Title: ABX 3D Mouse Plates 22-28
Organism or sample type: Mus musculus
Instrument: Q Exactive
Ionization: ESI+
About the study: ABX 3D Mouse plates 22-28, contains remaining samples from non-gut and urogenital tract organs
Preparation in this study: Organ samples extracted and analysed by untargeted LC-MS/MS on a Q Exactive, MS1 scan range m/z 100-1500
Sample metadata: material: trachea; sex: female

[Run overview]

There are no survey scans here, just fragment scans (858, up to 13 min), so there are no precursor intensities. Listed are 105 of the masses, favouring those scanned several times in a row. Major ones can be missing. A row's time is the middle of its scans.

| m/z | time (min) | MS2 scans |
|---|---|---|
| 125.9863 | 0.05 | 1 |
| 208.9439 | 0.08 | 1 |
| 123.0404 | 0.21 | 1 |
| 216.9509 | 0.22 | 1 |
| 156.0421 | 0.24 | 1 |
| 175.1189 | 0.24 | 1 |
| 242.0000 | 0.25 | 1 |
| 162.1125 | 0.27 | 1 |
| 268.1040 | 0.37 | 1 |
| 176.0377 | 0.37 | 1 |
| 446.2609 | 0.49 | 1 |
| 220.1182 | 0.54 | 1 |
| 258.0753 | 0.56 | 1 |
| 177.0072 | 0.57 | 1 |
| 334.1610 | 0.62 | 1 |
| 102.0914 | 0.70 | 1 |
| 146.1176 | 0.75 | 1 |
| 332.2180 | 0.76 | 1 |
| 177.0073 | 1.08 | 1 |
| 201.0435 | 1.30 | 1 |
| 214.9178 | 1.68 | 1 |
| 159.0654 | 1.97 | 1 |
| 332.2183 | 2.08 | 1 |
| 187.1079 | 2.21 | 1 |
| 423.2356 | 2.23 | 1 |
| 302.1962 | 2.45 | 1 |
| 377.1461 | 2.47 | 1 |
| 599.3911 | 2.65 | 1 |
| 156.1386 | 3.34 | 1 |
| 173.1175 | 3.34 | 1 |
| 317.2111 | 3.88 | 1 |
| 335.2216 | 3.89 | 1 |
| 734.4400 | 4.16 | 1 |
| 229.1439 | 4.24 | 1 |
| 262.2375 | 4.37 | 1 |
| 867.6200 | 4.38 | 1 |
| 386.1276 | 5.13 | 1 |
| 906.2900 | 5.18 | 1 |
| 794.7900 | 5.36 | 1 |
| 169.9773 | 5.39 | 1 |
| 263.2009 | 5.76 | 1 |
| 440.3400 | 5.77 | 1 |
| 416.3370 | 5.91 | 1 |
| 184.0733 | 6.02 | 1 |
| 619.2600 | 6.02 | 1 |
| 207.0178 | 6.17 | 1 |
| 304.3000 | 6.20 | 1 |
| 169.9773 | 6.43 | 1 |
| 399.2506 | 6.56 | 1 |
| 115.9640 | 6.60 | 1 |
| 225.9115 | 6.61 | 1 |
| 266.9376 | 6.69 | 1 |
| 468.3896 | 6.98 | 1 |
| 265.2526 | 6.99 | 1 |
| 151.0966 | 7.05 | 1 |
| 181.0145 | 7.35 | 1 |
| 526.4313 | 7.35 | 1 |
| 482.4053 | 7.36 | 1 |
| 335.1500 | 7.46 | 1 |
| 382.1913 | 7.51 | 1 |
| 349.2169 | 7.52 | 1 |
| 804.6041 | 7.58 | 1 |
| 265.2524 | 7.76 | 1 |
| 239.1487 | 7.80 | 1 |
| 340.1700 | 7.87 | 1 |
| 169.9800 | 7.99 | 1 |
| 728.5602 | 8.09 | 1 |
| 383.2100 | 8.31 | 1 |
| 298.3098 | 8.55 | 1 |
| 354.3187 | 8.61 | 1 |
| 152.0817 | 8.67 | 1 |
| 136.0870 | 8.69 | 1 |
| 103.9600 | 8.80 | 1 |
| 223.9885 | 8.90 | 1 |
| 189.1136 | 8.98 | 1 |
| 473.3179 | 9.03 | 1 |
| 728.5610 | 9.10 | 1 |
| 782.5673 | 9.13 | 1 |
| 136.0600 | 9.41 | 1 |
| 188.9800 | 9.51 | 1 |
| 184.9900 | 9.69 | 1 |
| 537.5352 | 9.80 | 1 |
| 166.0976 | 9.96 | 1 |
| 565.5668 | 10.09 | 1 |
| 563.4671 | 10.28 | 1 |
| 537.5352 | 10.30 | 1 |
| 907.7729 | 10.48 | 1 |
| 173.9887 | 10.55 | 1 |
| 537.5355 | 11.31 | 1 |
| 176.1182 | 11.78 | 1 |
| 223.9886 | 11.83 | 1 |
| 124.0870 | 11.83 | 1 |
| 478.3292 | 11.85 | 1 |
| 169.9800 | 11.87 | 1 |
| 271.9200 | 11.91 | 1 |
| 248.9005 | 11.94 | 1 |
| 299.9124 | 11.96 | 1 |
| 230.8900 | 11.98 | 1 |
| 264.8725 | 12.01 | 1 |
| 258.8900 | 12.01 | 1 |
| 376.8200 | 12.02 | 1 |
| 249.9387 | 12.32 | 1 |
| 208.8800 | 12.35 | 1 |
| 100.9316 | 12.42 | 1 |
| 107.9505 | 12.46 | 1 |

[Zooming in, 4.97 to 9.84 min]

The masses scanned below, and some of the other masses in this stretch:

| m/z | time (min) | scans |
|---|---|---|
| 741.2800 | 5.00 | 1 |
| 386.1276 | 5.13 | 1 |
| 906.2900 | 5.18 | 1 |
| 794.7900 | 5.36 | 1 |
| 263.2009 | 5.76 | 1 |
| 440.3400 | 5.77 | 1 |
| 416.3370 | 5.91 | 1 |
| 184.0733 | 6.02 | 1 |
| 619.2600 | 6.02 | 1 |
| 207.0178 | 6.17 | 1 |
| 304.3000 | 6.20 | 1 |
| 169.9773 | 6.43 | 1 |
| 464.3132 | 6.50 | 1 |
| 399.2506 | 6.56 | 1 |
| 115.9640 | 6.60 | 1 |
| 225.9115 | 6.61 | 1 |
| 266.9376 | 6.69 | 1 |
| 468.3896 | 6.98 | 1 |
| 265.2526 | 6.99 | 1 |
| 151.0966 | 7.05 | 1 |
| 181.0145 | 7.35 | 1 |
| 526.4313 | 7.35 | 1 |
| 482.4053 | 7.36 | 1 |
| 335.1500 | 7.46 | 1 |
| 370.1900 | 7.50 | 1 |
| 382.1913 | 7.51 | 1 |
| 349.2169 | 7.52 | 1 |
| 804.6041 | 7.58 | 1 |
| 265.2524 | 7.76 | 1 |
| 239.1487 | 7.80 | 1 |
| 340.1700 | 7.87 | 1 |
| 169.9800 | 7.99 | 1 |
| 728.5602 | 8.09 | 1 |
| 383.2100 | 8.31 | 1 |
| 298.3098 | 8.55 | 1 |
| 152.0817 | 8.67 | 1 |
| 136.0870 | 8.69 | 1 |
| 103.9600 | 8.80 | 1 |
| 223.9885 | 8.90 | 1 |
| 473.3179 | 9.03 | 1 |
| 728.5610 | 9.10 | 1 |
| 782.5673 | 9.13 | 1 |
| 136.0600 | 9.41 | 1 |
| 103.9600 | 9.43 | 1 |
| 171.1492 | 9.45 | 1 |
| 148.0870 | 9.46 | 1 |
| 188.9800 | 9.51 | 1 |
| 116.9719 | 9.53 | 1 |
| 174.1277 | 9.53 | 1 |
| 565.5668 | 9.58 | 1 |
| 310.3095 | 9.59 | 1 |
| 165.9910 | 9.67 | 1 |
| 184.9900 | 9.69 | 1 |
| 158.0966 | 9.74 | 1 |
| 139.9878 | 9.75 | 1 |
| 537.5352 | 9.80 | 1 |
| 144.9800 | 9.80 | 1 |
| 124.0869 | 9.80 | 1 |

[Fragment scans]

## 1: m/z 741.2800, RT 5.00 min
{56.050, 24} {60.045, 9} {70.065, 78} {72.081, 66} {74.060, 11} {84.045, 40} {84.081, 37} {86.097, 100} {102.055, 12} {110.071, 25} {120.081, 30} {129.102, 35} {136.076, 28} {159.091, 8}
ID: Small ions: 136.076 C8H10NO+, 129.102 C6H13N2O+, 120.081 C8H10N+, 110.071 C5H8N3+, 102.055 C4H8NO2+, 86.097 C5H12N+, 84.081 C5H10N+, 84.045 C4H6NO+, 74.060 C3H8NO+, 72.081 C4H10N+, 70.065 C4H8N+, 60.045 C2H6NO+, 56.050 C3H6N+. Commonly read as 136.076 (tyrosine immonium), 120.081 (phenylalanine immonium), 110.071 (histidine immonium), though other structures fit.

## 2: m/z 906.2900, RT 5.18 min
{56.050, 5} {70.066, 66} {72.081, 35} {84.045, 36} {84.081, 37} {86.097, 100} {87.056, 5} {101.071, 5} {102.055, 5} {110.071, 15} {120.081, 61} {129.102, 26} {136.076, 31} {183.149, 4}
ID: Small ions: 136.076 C8H10NO+, 129.102 C6H13N2O+, 120.081 C8H10N+, 110.071 C5H8N3+, 102.055 C4H8NO2+, 101.071 C4H9N2O+, 87.056 C3H7N2O+, 86.097 C5H12N+, 84.081 C5H10N+, 84.045 C4H6NO+, 72.081 C4H10N+, 70.066 C4H8N+, 56.050 C3H6N+. Commonly read as 136.076 (tyrosine immonium), 120.081 (phenylalanine immonium), 110.071 (histidine immonium), though other structures fit.

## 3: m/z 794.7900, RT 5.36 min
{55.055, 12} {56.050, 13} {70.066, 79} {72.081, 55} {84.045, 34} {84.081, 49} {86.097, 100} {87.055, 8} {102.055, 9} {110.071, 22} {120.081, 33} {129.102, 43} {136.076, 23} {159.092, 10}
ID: Small ions: 159.092 C10H11N2+, 129.102 C6H13N2O+, 120.081 C8H10N+, 110.071 C5H8N3+, 102.055 C4H8NO2+, 87.055 C3H7N2O+, 86.097 C5H12N+, 84.081 C5H10N+, 84.045 C4H6NO+, 72.081 C4H10N+, 70.066 C4H8N+, 56.050 C3H6N+, 55.055 C4H7+. Commonly read as 120.081 (phenylalanine immonium), 110.071 (histidine immonium), 86.097 (leucine or isoleucine immonium), though other structures fit.

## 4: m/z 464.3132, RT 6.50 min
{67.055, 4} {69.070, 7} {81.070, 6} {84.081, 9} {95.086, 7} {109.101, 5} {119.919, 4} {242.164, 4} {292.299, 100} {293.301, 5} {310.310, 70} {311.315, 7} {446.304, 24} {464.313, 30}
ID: Lipid LPE O-18:2 (C23H46NO6P, [M+H]+); chains and positions are not fixed. (p = 0.92).
Peak formulas, by exact mass: m/z 67.055 C5H7+; m/z 69.070 C5H9+; m/z 81.070 C6H9+; m/z 84.081 C5H10N+; m/z 95.086 C7H11+; m/z 109.101 C8H13+; m/z 292.299 C20H38N+ (loss of C3H9O6P); m/z 310.310 C20H40NO+ (loss of C3H7O5P); m/z 446.304 C23H45NO5P+ (loss of H2O); m/z 464.313 C23H47NO6P+ precursor

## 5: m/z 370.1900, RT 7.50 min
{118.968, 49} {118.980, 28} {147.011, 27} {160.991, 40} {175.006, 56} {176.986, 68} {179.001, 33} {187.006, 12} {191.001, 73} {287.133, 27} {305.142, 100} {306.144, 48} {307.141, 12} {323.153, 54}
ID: Formula candidates: C15H32NO7S+, score 0.58. Under C15H32NO7S+: assigned product ions: 323.153 C14H27O6S+, 305.142 C14H25O5S+, 287.133 C14H23O4S+, 191.001 C6H7O5S+, 187.006 C7H7O4S+, 179.001 C5H7O5S+, 176.986 C5H5O5S+, 175.006 C6H7O4S+, 160.991 C5H5O4S+, 147.011 C5H7O3S+, 118.980 C3H3O3S+.

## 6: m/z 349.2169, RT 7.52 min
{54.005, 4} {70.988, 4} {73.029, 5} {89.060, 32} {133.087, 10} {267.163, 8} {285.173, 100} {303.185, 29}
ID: Small ions: 133.087 C6H13O3+, 89.060 C4H9O2+. Commonly read as 89.060 (polyethylene glycol unit), though other structures fit.

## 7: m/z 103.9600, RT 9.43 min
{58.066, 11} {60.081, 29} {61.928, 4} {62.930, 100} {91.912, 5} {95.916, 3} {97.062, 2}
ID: Likely inorganic or metal-containing ion. A better scan would help confirm this. (p = 0.78)

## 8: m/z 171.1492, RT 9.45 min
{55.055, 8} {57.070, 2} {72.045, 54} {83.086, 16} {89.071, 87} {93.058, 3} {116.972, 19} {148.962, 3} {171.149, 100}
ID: Tentatively 3-Cyclohexyl-1,1-dimethylurea, CN(C)C(=O)NC1CCCCC1 (C9H18N2O, [M+H]+). (p = 0.58).
Peak formulas, by exact mass: m/z 55.055 C4H7+ (loss of C5H12N2O); m/z 72.045 C3H6NO+ (loss of C6H13N); m/z 83.086 C6H11+ (loss of C3H8N2O); m/z 89.071 C3H9N2O+ (loss of C6H10); m/z 171.149 C9H19N2O+ precursor
Candidates for C9H18N2O [M+H]+, with the chance of each: 3-Cyclohexyl-1,1-dimethylurea, CN(C)C(=O)NC1CCCCC1 58%; none of these 42%

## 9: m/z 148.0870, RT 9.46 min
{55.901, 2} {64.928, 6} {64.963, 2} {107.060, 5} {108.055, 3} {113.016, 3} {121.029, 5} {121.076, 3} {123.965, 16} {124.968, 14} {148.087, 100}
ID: C8H10N3+; most likely C8H9N3 as [M+H]+. No structure assigned.

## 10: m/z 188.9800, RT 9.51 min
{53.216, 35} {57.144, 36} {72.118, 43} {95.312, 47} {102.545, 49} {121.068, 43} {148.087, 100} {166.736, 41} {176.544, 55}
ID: Likely siloxane background ion. A better scan would help confirm this. (p = 0.93)

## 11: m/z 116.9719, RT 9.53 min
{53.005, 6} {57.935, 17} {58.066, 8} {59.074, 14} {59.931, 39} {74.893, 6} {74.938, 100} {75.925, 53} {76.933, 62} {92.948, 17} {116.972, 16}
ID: Likely inorganic or metal-containing ion. (p = 0.80)

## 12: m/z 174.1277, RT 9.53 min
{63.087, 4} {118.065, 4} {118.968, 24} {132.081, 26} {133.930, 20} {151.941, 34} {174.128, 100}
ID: Composition C12H16N+; not identified further. A better scan would help confirm this.

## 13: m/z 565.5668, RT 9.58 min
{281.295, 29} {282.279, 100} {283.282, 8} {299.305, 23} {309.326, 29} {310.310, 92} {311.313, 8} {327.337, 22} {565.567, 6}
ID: Likely N-[2-(hexadecanoylamino)ethyl]octadecanamide, CCCCCCCCCCCCCCCCCC(=O)NCCNC(=O)CCCCCCCCCCCCCCC or a close isomer (C36H72N2O2, [M+H]+). (p = 0.73). Class: Fatty Acyls.
Peak formulas, by exact mass: m/z 281.295 C18H37N2+; m/z 282.279 C18H36NO+; m/z 299.305 C18H39N2O+; m/z 309.326 C20H41N2+; m/z 310.310 C20H40NO+; m/z 327.337 C20H43N2O+; m/z 565.567 C36H73N2O2+ precursor

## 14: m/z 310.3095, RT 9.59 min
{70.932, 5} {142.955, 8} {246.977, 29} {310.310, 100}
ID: Composition C20H40NO+; not identified further. May be an in-source fragment.

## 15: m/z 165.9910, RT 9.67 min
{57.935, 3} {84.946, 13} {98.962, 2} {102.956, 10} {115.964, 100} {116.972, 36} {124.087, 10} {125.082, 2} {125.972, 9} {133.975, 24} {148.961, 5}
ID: Likely inorganic or metal-containing ion. (p = 0.80)

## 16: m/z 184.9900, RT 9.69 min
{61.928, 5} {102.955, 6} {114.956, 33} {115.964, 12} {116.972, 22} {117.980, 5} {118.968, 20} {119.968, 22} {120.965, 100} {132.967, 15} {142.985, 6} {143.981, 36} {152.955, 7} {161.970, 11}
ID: Likely inorganic or metal-containing ion. (p = 0.80)

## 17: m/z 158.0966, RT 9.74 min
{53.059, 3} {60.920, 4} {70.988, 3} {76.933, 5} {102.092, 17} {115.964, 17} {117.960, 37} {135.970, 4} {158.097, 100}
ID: Likely inorganic or metal-containing ion. (p = 0.80)

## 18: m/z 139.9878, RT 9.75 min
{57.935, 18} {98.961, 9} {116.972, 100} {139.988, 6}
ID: Likely inorganic or metal-containing ion. (p = 0.80)

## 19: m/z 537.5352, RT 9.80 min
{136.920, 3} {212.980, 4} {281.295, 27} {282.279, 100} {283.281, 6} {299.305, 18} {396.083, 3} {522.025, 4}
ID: [M+H]+ of C34H68N2O2; a weak lead is N-[2-(hexadecanoylamino)ethyl]hexadecanamide, CCCCCCCCCCCCCCCC(=O)NCCNC(=O)CCCCCCCCCCCCCCC or something close to it. (p = 0.68). Class: Fatty Acyls.
Peak formulas, by exact mass: m/z 281.295 C18H37N2+; m/z 282.279 C18H36NO+; m/z 299.305 C18H39N2O+

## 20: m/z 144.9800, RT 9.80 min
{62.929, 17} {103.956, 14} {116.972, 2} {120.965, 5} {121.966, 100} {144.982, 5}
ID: Likely inorganic or metal-containing ion. (p = 0.80)

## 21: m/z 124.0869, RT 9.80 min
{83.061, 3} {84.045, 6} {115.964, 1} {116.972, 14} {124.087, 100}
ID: C6H10N3+; most likely C6H9N3 as [M+H]+. No structure assigned.

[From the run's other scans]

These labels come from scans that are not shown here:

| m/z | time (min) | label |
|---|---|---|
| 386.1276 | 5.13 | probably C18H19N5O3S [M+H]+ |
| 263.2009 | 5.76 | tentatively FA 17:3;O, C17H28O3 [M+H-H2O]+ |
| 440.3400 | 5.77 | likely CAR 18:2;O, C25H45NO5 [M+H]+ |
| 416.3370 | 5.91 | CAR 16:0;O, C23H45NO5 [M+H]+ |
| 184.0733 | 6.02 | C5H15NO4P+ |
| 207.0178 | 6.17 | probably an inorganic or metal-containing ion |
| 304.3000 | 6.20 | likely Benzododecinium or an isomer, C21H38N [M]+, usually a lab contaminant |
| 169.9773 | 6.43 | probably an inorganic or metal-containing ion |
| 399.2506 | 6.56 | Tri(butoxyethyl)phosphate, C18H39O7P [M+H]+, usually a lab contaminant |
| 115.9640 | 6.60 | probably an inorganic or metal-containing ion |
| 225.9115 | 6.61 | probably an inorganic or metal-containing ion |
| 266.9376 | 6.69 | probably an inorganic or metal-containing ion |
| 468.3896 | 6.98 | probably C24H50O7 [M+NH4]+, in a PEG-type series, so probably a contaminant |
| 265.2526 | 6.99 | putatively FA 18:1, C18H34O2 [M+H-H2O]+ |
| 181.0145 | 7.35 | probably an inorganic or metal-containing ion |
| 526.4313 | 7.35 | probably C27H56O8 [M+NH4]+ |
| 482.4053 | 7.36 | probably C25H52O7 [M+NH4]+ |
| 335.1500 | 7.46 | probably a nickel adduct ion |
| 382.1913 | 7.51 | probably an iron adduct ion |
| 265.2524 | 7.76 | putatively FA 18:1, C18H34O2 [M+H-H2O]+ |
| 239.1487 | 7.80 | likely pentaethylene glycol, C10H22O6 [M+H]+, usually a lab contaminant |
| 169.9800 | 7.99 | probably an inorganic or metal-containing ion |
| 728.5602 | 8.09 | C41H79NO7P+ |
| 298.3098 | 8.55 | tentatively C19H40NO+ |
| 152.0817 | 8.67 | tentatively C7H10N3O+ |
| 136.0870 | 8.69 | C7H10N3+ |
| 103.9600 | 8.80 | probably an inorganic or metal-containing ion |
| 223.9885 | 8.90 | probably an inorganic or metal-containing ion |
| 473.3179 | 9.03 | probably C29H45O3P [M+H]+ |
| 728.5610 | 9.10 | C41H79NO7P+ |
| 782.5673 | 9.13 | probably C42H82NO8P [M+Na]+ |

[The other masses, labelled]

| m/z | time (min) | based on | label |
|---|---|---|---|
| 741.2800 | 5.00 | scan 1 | not assigned |
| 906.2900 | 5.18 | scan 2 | not assigned |
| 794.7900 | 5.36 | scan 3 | not assigned |
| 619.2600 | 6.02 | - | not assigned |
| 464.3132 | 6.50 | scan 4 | LPE O-18:2, C23H46NO6P [M+H]+ |
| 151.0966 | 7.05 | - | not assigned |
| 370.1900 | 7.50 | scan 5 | not assigned |
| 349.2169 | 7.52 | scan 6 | not assigned |
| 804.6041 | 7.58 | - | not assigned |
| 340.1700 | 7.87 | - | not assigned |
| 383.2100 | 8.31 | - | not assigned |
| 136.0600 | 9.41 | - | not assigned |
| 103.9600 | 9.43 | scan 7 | probably an inorganic or metal-containing ion |
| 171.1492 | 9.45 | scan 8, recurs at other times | tentatively 3-Cyclohexyl-1,1-dimethylurea, C9H18N2O [M+H]+ (perhaps background, or a peak's tail) |
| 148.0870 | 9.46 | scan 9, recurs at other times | probably C8H9N3 [M+H]+ (perhaps background, or a peak's tail) |
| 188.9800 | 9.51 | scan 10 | probably a siloxane background ion |
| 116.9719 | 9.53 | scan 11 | probably an inorganic or metal-containing ion |
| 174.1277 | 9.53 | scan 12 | probably C12H16N+ |
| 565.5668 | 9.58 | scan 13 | likely N-[2-(hexadecanoylamino)ethyl]octadecanamide or an isomer, C36H72N2O2 [M+H]+, usually a lab contaminant |
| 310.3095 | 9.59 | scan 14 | probably C20H40NO+ |
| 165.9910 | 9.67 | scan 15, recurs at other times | probably an inorganic or metal-containing ion (perhaps background, or a peak's tail) |
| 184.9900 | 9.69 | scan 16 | probably an inorganic or metal-containing ion |
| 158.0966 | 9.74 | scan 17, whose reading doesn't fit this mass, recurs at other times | not assigned (perhaps background, or a peak's tail) |
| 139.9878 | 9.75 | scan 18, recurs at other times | probably an inorganic or metal-containing ion (perhaps background, or a peak's tail) |
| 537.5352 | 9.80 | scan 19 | tentatively N-[2-(hexadecanoylamino)ethyl]hexadecanamide or an isomer, C34H68N2O2 [M+H]+, usually a lab contaminant |
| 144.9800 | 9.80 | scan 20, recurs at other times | probably an inorganic or metal-containing ion (perhaps background, or a peak's tail) |
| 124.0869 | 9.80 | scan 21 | probably C6H9N3 [M+H]+ |